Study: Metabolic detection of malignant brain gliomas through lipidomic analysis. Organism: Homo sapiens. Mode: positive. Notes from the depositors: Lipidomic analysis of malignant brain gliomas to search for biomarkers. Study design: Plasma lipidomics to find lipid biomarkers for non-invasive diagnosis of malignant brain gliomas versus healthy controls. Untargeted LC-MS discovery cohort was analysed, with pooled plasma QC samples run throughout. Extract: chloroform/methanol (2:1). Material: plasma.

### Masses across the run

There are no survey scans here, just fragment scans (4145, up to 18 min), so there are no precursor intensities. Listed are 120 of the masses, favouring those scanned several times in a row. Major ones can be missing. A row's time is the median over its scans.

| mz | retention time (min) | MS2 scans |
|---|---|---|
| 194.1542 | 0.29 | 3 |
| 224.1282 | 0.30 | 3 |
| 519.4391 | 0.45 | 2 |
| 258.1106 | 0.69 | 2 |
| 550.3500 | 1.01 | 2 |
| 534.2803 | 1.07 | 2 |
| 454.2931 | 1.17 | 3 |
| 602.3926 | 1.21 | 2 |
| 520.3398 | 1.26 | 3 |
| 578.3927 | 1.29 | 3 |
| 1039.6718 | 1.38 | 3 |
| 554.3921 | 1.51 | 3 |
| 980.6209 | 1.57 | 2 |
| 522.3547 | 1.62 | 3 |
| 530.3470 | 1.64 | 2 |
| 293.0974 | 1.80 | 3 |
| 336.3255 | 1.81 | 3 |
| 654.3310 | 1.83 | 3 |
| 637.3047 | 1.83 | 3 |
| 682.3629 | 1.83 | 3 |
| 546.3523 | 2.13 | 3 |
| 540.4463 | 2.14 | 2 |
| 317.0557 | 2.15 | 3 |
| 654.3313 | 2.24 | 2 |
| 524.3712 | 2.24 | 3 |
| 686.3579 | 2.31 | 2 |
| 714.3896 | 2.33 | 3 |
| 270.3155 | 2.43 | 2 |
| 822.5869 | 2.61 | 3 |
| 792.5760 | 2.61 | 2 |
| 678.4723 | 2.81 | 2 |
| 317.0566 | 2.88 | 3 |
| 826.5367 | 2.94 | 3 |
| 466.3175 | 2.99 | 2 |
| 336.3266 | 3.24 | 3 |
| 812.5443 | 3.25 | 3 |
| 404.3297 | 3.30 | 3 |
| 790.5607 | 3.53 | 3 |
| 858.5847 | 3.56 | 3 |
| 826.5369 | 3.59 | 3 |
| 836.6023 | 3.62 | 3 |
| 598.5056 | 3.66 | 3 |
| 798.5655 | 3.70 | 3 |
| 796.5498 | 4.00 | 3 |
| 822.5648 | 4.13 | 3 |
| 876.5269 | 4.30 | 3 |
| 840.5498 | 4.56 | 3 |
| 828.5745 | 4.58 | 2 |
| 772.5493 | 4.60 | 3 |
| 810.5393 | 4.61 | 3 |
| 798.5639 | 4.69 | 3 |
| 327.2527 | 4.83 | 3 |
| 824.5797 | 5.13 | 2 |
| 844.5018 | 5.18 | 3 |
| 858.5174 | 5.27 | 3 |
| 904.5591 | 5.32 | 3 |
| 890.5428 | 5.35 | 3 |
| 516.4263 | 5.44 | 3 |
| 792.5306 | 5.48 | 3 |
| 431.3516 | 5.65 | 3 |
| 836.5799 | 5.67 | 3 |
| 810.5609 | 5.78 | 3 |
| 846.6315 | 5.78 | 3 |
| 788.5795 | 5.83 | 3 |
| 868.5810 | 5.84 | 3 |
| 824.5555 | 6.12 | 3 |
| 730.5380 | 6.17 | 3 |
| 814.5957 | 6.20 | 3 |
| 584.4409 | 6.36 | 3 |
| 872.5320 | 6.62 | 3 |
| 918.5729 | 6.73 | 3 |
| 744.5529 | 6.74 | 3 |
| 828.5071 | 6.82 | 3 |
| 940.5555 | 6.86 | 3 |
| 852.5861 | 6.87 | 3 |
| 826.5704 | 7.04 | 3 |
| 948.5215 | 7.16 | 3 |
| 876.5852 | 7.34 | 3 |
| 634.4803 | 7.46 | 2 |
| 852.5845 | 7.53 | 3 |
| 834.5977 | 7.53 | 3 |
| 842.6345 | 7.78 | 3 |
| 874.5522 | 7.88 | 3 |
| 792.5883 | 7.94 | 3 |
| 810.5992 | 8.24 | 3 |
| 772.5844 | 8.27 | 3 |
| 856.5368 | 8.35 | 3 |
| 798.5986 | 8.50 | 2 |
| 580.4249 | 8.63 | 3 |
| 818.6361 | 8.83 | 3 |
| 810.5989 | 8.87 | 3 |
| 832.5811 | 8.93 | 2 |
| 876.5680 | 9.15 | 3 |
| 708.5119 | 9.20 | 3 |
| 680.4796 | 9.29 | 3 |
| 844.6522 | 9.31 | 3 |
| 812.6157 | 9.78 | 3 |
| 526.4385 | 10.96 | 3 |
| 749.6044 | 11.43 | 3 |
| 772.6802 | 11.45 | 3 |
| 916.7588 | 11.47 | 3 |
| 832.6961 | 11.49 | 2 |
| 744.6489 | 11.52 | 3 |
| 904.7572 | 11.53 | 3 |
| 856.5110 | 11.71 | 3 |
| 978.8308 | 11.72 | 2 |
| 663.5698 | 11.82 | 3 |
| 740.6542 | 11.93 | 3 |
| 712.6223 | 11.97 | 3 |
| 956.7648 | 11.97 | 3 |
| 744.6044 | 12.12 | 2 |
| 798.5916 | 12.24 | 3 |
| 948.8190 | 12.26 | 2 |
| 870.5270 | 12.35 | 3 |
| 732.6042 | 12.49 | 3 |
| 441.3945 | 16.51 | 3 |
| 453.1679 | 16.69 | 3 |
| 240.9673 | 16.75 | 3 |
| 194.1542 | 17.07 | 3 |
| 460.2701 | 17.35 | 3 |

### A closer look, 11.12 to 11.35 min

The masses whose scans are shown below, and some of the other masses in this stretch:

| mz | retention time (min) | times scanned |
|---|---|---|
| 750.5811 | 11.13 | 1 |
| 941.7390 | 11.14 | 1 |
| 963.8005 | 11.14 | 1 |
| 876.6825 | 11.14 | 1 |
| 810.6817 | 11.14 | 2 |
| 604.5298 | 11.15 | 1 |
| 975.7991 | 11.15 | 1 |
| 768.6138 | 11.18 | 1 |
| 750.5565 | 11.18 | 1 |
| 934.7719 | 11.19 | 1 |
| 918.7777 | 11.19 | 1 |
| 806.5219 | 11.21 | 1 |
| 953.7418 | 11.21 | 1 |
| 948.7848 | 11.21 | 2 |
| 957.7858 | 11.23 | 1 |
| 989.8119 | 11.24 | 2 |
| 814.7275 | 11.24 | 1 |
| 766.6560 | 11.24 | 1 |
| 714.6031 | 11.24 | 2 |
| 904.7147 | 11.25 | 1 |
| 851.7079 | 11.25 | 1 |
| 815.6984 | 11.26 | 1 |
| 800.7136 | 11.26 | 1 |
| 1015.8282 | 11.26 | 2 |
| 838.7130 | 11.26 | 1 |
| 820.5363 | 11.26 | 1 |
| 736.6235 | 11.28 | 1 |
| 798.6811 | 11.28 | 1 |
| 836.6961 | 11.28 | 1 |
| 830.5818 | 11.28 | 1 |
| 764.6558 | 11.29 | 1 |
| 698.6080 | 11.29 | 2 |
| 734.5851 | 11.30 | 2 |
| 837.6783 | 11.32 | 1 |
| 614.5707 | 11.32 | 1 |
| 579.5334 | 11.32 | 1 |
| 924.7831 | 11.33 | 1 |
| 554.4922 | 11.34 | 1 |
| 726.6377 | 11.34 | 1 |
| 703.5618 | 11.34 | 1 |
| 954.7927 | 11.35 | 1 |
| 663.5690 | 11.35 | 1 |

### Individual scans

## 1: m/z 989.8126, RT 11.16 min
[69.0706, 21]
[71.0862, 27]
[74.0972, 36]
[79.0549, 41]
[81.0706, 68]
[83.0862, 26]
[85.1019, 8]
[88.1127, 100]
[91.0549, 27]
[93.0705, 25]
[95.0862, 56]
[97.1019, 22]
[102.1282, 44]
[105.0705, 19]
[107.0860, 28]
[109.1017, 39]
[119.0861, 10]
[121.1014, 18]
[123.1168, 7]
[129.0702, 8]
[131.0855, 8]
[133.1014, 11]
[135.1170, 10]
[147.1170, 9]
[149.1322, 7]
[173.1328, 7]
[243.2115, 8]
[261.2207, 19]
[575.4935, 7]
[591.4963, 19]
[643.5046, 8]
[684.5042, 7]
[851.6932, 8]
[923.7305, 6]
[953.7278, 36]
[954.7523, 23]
By mass alone: 173.1328 C13H17+, 147.1170 C11H15+, 135.1170 C10H15+, 133.1014 C10H13+, 131.0855 C10H11+, 129.0702 C10H9+, 123.1168 C9H15+, 121.1014 C9H13+, 119.0861 C9H11+, 109.1017 C8H13+, 107.0860 C8H11+, 105.0705 C8H9+, 102.1282 C6H16N+, 97.1019 C7H13+, 95.0862 C7H11+, 93.0705 C7H9+, 91.0549 C7H7+, 88.1127 C5H14N+, 85.1019 C6H13+, 83.0862 C6H11+, 81.0706 C6H9+, 79.0549 C6H7+, 74.0972 C4H12N+, 71.0862 C5H11+, 69.0706 C5H9+. Commonly read as 91.0549 (benzyl or tropylium), though other structures fit.

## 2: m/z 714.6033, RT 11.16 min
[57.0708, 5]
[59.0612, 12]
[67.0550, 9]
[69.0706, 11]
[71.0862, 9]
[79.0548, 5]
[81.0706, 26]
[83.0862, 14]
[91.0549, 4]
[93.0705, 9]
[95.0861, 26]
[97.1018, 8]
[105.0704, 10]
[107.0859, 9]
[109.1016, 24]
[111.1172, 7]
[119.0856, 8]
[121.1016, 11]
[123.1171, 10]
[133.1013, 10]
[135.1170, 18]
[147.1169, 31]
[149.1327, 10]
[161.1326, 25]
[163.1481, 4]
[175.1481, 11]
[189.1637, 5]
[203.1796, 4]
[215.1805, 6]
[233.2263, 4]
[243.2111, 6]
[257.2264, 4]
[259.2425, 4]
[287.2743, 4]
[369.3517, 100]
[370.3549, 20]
Best ion formula, uncertain: C45H80NO5+.
Peak assignments:
- 369.3517 C27H45+
- 257.2264 C19H29+
- 243.2111 C18H27+
- 215.1805 C16H23+
- 203.1796 C15H23+
- 189.1637 C14H21+
- 175.1481 C13H19+
- 161.1326 C12H17+
- 149.1327 C11H17+
- 147.1169 C11H15+
- 135.1170 C10H15+
- 133.1013 C10H13+
- 123.1171 C9H15+
- 121.1016 C9H13+
- 119.0856 C9H11+
- 111.1172 C8H15+
- 109.1016 C8H13+
- 107.0859 C8H11+
- 105.0704 C8H9+
- 97.1018 C7H13+
- 95.0861 C7H11+
- 93.0705 C7H9+
- 83.0862 C6H11+
- 81.0706 C6H9+
- 79.0548 C6H7+
- 71.0862 C5H11+
- 69.0706 C5H9+
- 67.0550 C5H7+
- 57.0708 C4H9+
Chance of each structure for C45H79NO5 [M+H]+:
- CCCCC=CCC=CCCCCCCCC(=O)OC(CCCCCC=CCC=CCCCCCCC)CCCCCCCC(=O)NCC(=O)O, p=10%
- CCCCCCC=CCC=CCCCCCCCC(=O)OC(CCCC=CCC=CCCCCCCC)CCCCCCCC(=O)NCC(=O)O, p=4%
- CCCCCC=CCC=CCCCC(CCCCCCCC(=O)NCC(=O)O)OC(=O)CCCCCCCCCC=CCC=CCCCCCC, p=3%
- not listed, p=83%

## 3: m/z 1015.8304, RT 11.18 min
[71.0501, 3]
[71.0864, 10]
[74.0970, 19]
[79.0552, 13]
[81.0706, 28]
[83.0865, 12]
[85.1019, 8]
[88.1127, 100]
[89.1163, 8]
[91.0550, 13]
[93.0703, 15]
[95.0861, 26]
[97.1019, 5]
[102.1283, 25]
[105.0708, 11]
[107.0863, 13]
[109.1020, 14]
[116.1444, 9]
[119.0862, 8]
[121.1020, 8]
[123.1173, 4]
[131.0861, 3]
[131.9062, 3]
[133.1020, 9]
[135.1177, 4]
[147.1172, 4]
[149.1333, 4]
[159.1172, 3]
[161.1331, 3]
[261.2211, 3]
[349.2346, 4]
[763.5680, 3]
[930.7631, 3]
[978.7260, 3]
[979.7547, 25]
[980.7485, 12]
By mass alone: 133.1020 C10H13+, 121.1020 C9H13+, 119.0862 C9H11+, 116.1444 C7H18N+, 109.1020 C8H13+, 107.0863 C8H11+, 105.0708 C8H9+, 102.1283 C6H16N+, 97.1019 C7H13+, 95.0861 C7H11+, 93.0703 C7H9+, 91.0550 C7H7+, 88.1127 C5H14N+, 85.1019 C6H13+, 83.0865 C6H11+, 81.0706 C6H9+, 79.0552 C6H7+, 74.0970 C4H12N+, 71.0864 C5H11+.

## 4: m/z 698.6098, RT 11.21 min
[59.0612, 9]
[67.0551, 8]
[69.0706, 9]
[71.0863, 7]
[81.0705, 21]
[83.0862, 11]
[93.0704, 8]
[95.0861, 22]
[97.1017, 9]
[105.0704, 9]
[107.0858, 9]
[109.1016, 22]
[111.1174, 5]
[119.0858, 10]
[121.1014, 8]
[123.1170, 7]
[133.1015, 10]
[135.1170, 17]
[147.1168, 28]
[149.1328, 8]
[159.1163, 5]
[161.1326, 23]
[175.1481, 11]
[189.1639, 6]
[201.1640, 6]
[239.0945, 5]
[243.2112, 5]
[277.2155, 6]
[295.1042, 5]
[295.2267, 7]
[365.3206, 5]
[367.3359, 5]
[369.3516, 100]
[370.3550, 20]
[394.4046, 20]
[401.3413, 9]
Best ion formula, uncertain: C45H80NO4+.
Peak assignments:
- 401.3413 C27H45O2+
- 394.4046 C26H52NO+
- 369.3516 C27H45+
- 367.3359 C27H43+
- 365.3206 C27H41+
- 295.2267 C18H31O3+
- 277.2155 C18H29O2+
- 243.2112 C18H27+
- 201.1640 C15H21+
- 189.1639 C14H21+
- 175.1481 C13H19+
- 161.1326 C12H17+
- 149.1328 C11H17+
- 147.1168 C11H15+
- 135.1170 C10H15+
- 133.1015 C10H13+
- 123.1170 C9H15+
- 121.1014 C9H13+
- 119.0858 C9H11+
- 111.1174 C8H15+
- 109.1016 C8H13+
- 107.0858 C8H11+
- 105.0704 C8H9+
- 97.1017 C7H13+
- 95.0861 C7H11+
- 93.0704 C7H9+
- 83.0862 C6H11+
- 81.0705 C6H9+
- 71.0863 C5H11+
- 69.0706 C5H9+
- 67.0551 C5H7+

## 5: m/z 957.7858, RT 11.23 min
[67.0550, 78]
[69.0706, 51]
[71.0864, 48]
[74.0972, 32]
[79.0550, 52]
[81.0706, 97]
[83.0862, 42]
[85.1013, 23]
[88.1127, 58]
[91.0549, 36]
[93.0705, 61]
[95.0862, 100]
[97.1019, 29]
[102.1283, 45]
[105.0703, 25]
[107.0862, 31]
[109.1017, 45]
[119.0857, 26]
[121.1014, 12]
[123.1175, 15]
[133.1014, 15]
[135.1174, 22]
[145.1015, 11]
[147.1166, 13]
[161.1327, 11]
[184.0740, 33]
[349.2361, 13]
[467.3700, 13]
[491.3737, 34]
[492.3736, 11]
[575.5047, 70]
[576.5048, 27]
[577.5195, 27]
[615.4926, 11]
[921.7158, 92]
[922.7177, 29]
By mass alone: 161.1327 C12H17+, 145.1015 C11H13+, 135.1174 C10H15+, 133.1014 C10H13+, 123.1175 C9H15+, 121.1014 C9H13+, 119.0857 C9H11+, 109.1017 C8H13+, 107.0862 C8H11+, 105.0703 C8H9+, 102.1283 C6H16N+, 97.1019 C7H13+, 95.0862 C7H11+, 93.0705 C7H9+, 91.0549 C7H7+, 88.1127 C5H14N+, 85.1013 C6H13+, 83.0862 C6H11+, 81.0706 C6H9+, 79.0550 C6H7+, 74.0972 C4H12N+, 71.0864 C5H11+, 69.0706 C5H9+, 67.0550 C5H7+. Commonly read as 91.0549 (benzyl or tropylium), though other structures fit.

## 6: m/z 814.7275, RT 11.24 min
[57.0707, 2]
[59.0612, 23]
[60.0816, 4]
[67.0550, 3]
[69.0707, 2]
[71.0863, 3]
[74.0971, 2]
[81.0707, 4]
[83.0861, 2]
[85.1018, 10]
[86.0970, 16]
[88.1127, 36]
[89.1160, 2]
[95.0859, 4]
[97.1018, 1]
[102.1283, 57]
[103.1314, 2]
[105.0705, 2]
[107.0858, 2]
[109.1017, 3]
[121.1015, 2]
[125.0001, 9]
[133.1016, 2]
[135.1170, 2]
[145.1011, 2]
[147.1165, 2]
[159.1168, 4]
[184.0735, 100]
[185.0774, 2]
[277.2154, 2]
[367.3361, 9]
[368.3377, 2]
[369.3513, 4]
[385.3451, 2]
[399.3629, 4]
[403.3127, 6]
By mass alone: 102.1283 C6H16N+, 88.1127 C5H14N+, 86.0970 C5H12N+, 85.1018 C6H13+, 59.0612 C2H7N2+.

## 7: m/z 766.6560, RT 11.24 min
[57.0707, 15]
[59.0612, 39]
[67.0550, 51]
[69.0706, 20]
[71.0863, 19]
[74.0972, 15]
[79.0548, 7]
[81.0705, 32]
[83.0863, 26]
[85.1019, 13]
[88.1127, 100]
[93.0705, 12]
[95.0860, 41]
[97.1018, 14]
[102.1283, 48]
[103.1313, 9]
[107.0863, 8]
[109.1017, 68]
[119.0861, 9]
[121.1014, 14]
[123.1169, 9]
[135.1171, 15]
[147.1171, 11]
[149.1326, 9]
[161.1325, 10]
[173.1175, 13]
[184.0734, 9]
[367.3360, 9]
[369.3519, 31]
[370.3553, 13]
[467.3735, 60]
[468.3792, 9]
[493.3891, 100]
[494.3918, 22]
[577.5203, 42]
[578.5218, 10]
Best ion formula, uncertain: C46H88NO7+. This scan alone may not settle the call.
Peak assignments:
- 577.5203 C37H69O4+
- 493.3891 C30H53O5+
- 467.3735 C28H51O5+
- 369.3519 C27H45+
- 367.3360 C27H43+
- 173.1175 C9H17O3+
- 161.1325 C12H17+
- 149.1326 C11H17+
- 147.1171 C11H15+
- 135.1171 C10H15+
- 123.1169 C9H15+
- 121.1014 C9H13+
- 119.0861 C9H11+
- 109.1017 C8H13+
- 107.0863 C8H11+
- 97.1018 C7H13+
- 95.0860 C7H11+
- 93.0705 C7H9+
- 85.1019 C6H13+
- 83.0863 C6H11+
- 81.0705 C6H9+
- 79.0548 C6H7+
- 71.0863 C5H11+
- 69.0706 C5H9+
- 67.0550 C5H7+
- 57.0707 C4H9+

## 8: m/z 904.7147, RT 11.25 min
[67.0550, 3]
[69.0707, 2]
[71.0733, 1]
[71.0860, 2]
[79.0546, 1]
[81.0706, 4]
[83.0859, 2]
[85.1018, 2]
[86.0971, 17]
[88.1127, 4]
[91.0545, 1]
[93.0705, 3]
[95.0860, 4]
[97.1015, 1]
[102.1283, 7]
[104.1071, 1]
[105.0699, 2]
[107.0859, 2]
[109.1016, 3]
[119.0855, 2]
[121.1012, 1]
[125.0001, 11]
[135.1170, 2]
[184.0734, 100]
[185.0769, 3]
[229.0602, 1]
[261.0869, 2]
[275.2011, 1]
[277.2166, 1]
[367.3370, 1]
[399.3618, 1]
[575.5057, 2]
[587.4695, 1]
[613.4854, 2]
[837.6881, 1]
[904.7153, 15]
Ion C54H99NO7P+, likely [M+H]+ of C54H98NO7P; structure open. This scan alone may not settle the call.
Peak assignments:
- 904.7153 C54H99NO7P+ precursor
- 125.0001 C2H6O4P+
- 102.1283 C6H16N+
- 95.0860 C7H11+
- 86.0971 C5H12N+
- 81.0706 C6H9+

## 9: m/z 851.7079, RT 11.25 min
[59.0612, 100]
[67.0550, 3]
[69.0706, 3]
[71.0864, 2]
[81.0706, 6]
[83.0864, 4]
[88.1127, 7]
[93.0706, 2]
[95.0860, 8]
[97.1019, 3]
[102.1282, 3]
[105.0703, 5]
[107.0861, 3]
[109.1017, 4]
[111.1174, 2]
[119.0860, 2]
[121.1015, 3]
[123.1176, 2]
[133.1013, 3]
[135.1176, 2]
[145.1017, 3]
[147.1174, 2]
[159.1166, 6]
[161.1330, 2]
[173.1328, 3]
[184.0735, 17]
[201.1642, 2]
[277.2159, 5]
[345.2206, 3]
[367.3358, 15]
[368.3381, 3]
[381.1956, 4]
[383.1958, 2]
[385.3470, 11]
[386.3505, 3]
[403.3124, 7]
Best ion formula, uncertain: C50H95N2O8+. This ion alone may not settle the call.
Peak assignments:
- 403.3124 C28H39N2+
- 385.3470 C27H45O+
- 277.2159 C18H29O2+
- 159.1166 C12H15+
- 109.1017 C8H13+
- 105.0703 C8H9+
- 95.0860 C7H11+
- 88.1127 C5H14N+
- 81.0706 C6H9+
- 59.0612 C2H7N2+

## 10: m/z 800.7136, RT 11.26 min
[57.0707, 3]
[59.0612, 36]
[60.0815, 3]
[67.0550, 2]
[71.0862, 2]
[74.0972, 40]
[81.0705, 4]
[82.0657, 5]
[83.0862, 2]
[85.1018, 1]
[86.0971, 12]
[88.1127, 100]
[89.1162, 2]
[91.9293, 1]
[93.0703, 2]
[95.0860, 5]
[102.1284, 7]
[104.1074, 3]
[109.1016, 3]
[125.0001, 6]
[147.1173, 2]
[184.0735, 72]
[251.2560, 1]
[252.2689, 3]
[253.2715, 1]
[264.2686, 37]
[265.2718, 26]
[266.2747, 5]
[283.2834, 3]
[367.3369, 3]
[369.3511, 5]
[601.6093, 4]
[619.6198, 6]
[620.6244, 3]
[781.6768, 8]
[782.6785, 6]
By mass alone: 102.1284 C6H16N+, 88.1127 C5H14N+, 86.0971 C5H12N+, 74.0972 C4H12N+, 59.0612 C2H7N2+.

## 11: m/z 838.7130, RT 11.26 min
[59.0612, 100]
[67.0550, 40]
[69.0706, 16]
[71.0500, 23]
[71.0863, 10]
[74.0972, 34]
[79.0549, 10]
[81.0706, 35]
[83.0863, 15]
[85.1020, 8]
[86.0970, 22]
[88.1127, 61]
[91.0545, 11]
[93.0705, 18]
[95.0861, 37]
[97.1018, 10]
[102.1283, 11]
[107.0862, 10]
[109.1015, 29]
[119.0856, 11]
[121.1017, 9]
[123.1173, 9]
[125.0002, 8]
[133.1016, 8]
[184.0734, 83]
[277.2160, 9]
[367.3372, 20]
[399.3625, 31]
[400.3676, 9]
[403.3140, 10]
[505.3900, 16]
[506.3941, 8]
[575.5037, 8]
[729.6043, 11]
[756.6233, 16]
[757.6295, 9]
By mass alone: 133.1016 C10H13+, 123.1173 C9H15+, 121.1017 C9H13+, 119.0856 C9H11+, 109.1015 C8H13+, 107.0862 C8H11+, 102.1283 C6H16N+, 97.1018 C7H13+, 95.0861 C7H11+, 93.0705 C7H9+, 91.0545 C7H7+, 88.1127 C5H14N+, 86.0970 C5H12N+, 85.1020 C6H13+, 83.0863 C6H11+, 81.0706 C6H9+, 79.0549 C6H7+, 74.0972 C4H12N+, 71.0863 C5H11+, 71.0500 C4H7O+, 69.0706 C5H9+, 67.0550 C5H7+, 59.0612 C2H7N2+.

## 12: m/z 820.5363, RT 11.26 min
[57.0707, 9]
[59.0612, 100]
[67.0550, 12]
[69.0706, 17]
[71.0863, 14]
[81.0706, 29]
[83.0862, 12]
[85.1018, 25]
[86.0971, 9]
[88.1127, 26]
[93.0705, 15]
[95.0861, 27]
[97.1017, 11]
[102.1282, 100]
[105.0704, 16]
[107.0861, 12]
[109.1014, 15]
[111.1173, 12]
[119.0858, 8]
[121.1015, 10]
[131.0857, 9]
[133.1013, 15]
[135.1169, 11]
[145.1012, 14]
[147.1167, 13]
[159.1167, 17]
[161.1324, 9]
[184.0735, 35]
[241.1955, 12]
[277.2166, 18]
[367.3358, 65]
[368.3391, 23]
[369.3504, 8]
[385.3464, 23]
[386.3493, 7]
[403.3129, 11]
By mass alone: 161.1324 C12H17+, 147.1167 C11H15+, 145.1012 C11H13+, 135.1169 C10H15+, 133.1013 C10H13+, 131.0857 C10H11+, 121.1015 C9H13+, 119.0858 C9H11+, 111.1173 C8H15+, 109.1014 C8H13+, 107.0861 C8H11+, 105.0704 C8H9+, 102.1282 C6H16N+, 97.1017 C7H13+, 95.0861 C7H11+, 93.0705 C7H9+, 88.1127 C5H14N+, 86.0971 C5H12N+, 85.1018 C6H13+, 83.0862 C6H11+, 81.0706 C6H9+, 71.0863 C5H11+, 69.0706 C5H9+, 67.0550 C5H7+, 59.0612 C2H7N2+, 57.0707 C4H9+.

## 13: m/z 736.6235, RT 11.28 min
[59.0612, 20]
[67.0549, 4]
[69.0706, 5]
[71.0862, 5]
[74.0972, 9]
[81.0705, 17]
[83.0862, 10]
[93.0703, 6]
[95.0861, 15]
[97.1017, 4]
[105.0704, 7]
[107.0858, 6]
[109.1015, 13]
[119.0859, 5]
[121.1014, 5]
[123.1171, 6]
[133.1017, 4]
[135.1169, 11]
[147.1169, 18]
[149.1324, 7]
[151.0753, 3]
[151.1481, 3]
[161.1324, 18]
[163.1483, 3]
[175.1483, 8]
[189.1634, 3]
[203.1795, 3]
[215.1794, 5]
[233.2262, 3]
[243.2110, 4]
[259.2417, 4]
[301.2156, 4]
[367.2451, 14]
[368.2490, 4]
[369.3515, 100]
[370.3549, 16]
Ion C48H82NO4+, likely [M+NH4]+ of C48H78O4; structure open.
Peak assignments:
- 369.3515 C27H45+
- 367.2451 C28H31+
- 259.2417 C19H31+
- 215.1794 C16H23+
- 175.1483 C13H19+
- 161.1324 C12H17+
- 149.1324 C11H17+
- 147.1169 C11H15+
- 135.1169 C10H15+
- 133.1017 C10H13+
- 123.1171 C9H15+
- 121.1014 C9H13+
- 119.0859 C9H11+
- 109.1015 C8H13+
- 107.0858 C8H11+
- 105.0704 C8H9+
- 97.1017 C7H13+
- 95.0861 C7H11+
- 93.0703 C7H9+
- 83.0862 C6H11+
- 81.0705 C6H9+
- 71.0862 C5H11+
- 69.0706 C5H9+

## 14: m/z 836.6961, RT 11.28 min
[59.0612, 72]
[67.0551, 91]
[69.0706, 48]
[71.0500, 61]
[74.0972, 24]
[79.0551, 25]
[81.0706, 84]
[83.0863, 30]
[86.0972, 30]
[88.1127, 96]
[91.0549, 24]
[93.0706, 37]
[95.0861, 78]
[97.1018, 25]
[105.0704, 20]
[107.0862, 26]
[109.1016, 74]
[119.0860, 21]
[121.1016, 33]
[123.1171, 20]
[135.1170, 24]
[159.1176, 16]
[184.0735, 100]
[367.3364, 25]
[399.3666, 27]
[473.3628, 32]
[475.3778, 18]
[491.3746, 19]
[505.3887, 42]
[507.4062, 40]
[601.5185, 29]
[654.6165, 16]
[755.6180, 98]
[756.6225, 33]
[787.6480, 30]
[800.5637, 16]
By mass alone: 159.1176 C12H15+, 135.1170 C10H15+, 123.1171 C9H15+, 121.1016 C9H13+, 119.0860 C9H11+, 109.1016 C8H13+, 107.0862 C8H11+, 105.0704 C8H9+, 97.1018 C7H13+, 95.0861 C7H11+, 93.0706 C7H9+, 91.0549 C7H7+, 88.1127 C5H14N+, 86.0972 C5H12N+, 83.0863 C6H11+, 81.0706 C6H9+, 79.0551 C6H7+, 74.0972 C4H12N+, 71.0500 C4H7O+, 69.0706 C5H9+, 67.0551 C5H7+, 59.0612 C2H7N2+. Commonly read as 91.0549 (benzyl or tropylium), though other structures fit.

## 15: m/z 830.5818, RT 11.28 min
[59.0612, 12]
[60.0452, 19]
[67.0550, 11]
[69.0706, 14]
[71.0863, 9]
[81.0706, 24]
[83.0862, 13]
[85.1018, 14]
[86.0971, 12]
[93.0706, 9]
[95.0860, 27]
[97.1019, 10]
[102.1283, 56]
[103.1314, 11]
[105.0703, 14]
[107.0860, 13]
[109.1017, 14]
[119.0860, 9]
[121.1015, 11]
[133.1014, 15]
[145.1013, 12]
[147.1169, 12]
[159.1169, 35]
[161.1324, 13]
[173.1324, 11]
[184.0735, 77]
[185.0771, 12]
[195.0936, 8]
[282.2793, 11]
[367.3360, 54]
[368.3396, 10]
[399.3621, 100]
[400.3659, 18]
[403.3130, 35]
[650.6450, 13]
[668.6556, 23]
By mass alone: 161.1324 C12H17+, 159.1169 C12H15+, 147.1169 C11H15+, 145.1013 C11H13+, 133.1014 C10H13+, 121.1015 C9H13+, 119.0860 C9H11+, 109.1017 C8H13+, 107.0860 C8H11+, 105.0703 C8H9+, 102.1283 C6H16N+, 97.1019 C7H13+, 95.0860 C7H11+, 93.0706 C7H9+, 86.0971 C5H12N+, 85.1018 C6H13+, 83.0862 C6H11+, 81.0706 C6H9+, 71.0863 C5H11+, 69.0706 C5H9+, 67.0550 C5H7+, 60.0452 C2H6NO+, 59.0612 C2H7N2+.

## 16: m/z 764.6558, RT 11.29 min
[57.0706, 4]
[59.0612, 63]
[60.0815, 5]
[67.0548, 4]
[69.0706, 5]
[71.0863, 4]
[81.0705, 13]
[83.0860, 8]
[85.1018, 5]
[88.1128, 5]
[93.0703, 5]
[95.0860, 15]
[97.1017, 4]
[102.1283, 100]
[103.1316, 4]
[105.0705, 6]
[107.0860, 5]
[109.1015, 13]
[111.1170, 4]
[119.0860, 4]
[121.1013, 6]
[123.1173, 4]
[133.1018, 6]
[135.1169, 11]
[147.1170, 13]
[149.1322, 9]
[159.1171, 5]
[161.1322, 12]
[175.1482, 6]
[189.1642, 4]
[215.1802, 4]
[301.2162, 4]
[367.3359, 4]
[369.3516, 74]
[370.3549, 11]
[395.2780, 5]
By mass alone: 147.1170 C11H15+, 135.1169 C10H15+, 133.1018 C10H13+, 121.1013 C9H13+, 109.1015 C8H13+, 107.0860 C8H11+, 105.0705 C8H9+, 102.1283 C6H16N+, 95.0860 C7H11+, 85.1018 C6H13+, 83.0860 C6H11+, 81.0705 C6H9+, 59.0612 C2H7N2+.

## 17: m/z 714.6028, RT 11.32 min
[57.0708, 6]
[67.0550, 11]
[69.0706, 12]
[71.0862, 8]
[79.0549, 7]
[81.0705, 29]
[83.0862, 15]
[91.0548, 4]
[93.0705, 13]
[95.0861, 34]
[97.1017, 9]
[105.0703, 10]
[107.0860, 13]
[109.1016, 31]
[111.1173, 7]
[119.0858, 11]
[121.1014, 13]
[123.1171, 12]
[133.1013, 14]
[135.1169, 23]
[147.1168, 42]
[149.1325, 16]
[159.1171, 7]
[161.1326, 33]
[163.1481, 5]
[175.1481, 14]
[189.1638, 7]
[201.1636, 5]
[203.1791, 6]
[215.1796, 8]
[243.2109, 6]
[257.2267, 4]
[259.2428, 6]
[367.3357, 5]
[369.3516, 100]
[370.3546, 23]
Best ion formula, uncertain: C45H80NO5+. This scan alone may not settle the call.
Peak assignments:
- 369.3516 C27H45+
- 367.3357 C27H43+
- 259.2428 C19H31+
- 257.2267 C19H29+
- 243.2109 C18H27+
- 215.1796 C16H23+
- 203.1791 C15H23+
- 201.1636 C15H21+
- 189.1638 C14H21+
- 175.1481 C13H19+
- 163.1481 C12H19+
- 161.1326 C12H17+
- 159.1171 C12H15+
- 149.1325 C11H17+
- 147.1168 C11H15+
- 135.1169 C10H15+
- 133.1013 C10H13+
- 123.1171 C9H15+
- 121.1014 C9H13+
- 119.0858 C9H11+
- 111.1173 C8H15+
- 109.1016 C8H13+
- 107.0860 C8H11+
- 105.0703 C8H9+
- 97.1017 C7H13+
- 95.0861 C7H11+
- 93.0705 C7H9+
- 91.0548 C7H7+
- 83.0862 C6H11+
- 81.0705 C6H9+
- 79.0549 C6H7+
- 71.0862 C5H11+
- 69.0706 C5H9+
- 67.0550 C5H7+
- 57.0708 C4H9+

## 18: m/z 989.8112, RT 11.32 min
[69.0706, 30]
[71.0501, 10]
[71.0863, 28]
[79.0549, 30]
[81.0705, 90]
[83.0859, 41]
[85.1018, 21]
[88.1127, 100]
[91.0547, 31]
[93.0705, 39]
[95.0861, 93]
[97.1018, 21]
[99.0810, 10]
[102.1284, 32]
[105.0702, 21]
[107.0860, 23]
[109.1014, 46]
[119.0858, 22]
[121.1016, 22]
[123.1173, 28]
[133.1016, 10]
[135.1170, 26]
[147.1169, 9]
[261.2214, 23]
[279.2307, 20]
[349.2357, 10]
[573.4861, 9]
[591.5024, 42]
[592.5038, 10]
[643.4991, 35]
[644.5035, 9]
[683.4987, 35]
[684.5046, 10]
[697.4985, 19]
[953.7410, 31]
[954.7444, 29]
By mass alone: 147.1169 C11H15+, 135.1170 C10H15+, 133.1016 C10H13+, 123.1173 C9H15+, 121.1016 C9H13+, 119.0858 C9H11+, 109.1014 C8H13+, 107.0860 C8H11+, 105.0702 C8H9+, 102.1284 C6H16N+, 97.1018 C7H13+, 95.0861 C7H11+, 93.0705 C7H9+, 91.0547 C7H7+, 88.1127 C5H14N+, 85.1018 C6H13+, 83.0859 C6H11+, 81.0705 C6H9+, 79.0549 C6H7+, 71.0863 C5H11+, 71.0501 C4H7O+, 69.0706 C5H9+. Commonly read as 91.0547 (benzyl or tropylium), though other structures fit.

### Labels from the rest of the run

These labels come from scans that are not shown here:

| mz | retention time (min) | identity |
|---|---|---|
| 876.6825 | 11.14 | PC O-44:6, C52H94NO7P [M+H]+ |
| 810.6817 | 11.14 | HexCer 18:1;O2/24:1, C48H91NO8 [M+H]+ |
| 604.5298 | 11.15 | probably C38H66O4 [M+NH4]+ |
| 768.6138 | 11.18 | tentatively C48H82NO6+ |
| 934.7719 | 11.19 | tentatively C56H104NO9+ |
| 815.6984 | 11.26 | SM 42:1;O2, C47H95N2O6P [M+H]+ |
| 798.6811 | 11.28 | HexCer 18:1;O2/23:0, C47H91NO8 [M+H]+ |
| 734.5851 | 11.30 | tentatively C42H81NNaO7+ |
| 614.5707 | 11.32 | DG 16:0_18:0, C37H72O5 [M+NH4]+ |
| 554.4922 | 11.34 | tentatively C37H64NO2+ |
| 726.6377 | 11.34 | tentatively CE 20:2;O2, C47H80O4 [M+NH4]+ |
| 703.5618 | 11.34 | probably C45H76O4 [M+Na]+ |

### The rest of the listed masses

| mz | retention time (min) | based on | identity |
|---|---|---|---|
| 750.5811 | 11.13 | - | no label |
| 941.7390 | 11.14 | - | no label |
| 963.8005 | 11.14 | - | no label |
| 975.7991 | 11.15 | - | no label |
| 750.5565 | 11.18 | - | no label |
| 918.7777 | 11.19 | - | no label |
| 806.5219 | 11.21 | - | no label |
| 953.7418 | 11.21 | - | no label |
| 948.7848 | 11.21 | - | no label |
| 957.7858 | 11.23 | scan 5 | no label |
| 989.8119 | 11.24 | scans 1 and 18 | no label |
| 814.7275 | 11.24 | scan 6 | no label |
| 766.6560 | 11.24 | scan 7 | tentatively C46H88NO7+ |
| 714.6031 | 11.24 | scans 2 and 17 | tentatively C45H80NO5+ |
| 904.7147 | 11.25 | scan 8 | probably C54H98NO7P [M+H]+ |
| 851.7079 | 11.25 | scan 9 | tentatively C50H95N2O8+ |
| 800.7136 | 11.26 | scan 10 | no label |
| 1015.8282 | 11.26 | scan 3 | no label |
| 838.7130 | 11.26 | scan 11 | no label |
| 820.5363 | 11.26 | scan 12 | no label |
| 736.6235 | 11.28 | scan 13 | probably C48H78O4 [M+NH4]+ |
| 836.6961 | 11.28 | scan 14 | no label |
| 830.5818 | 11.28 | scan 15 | no label |
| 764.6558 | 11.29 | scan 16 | no label |
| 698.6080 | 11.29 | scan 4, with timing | probably [M+NH4]+ of the molecule that gives 703.5618 (C45H76O4) |
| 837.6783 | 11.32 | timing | probably [M+Na]+ of the molecule that gives 815.6984 (SM 42:1;O2) |
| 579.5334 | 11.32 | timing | probably [M+H-H2O]+ of the molecule that gives 614.5707 (DG 16:0_18:0) |
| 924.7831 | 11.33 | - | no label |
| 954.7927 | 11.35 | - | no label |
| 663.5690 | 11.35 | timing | probably [M+H-H2O]+ of the molecule that gives 703.5618 (C45H76O4) |

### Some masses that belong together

- At 11.26 min, 2 masses probably come from one molecule, SM 42:1;O2 (C47H95N2O6P): 815.6984 [M+H]+ and 837.6783 [M+Na]+.
- At 11.32 min, 2 masses probably come from one molecule, DG 16:0_18:0 (C37H72O5): 614.5707 [M+NH4]+ and 579.5334 [M+H-H2O]+.
- At 11.34 min, 3 masses probably come from one molecule, C45H76O4: 703.5618 [M+Na]+, 698.6080 [M+NH4]+ and 663.5690 [M+H-H2O]+.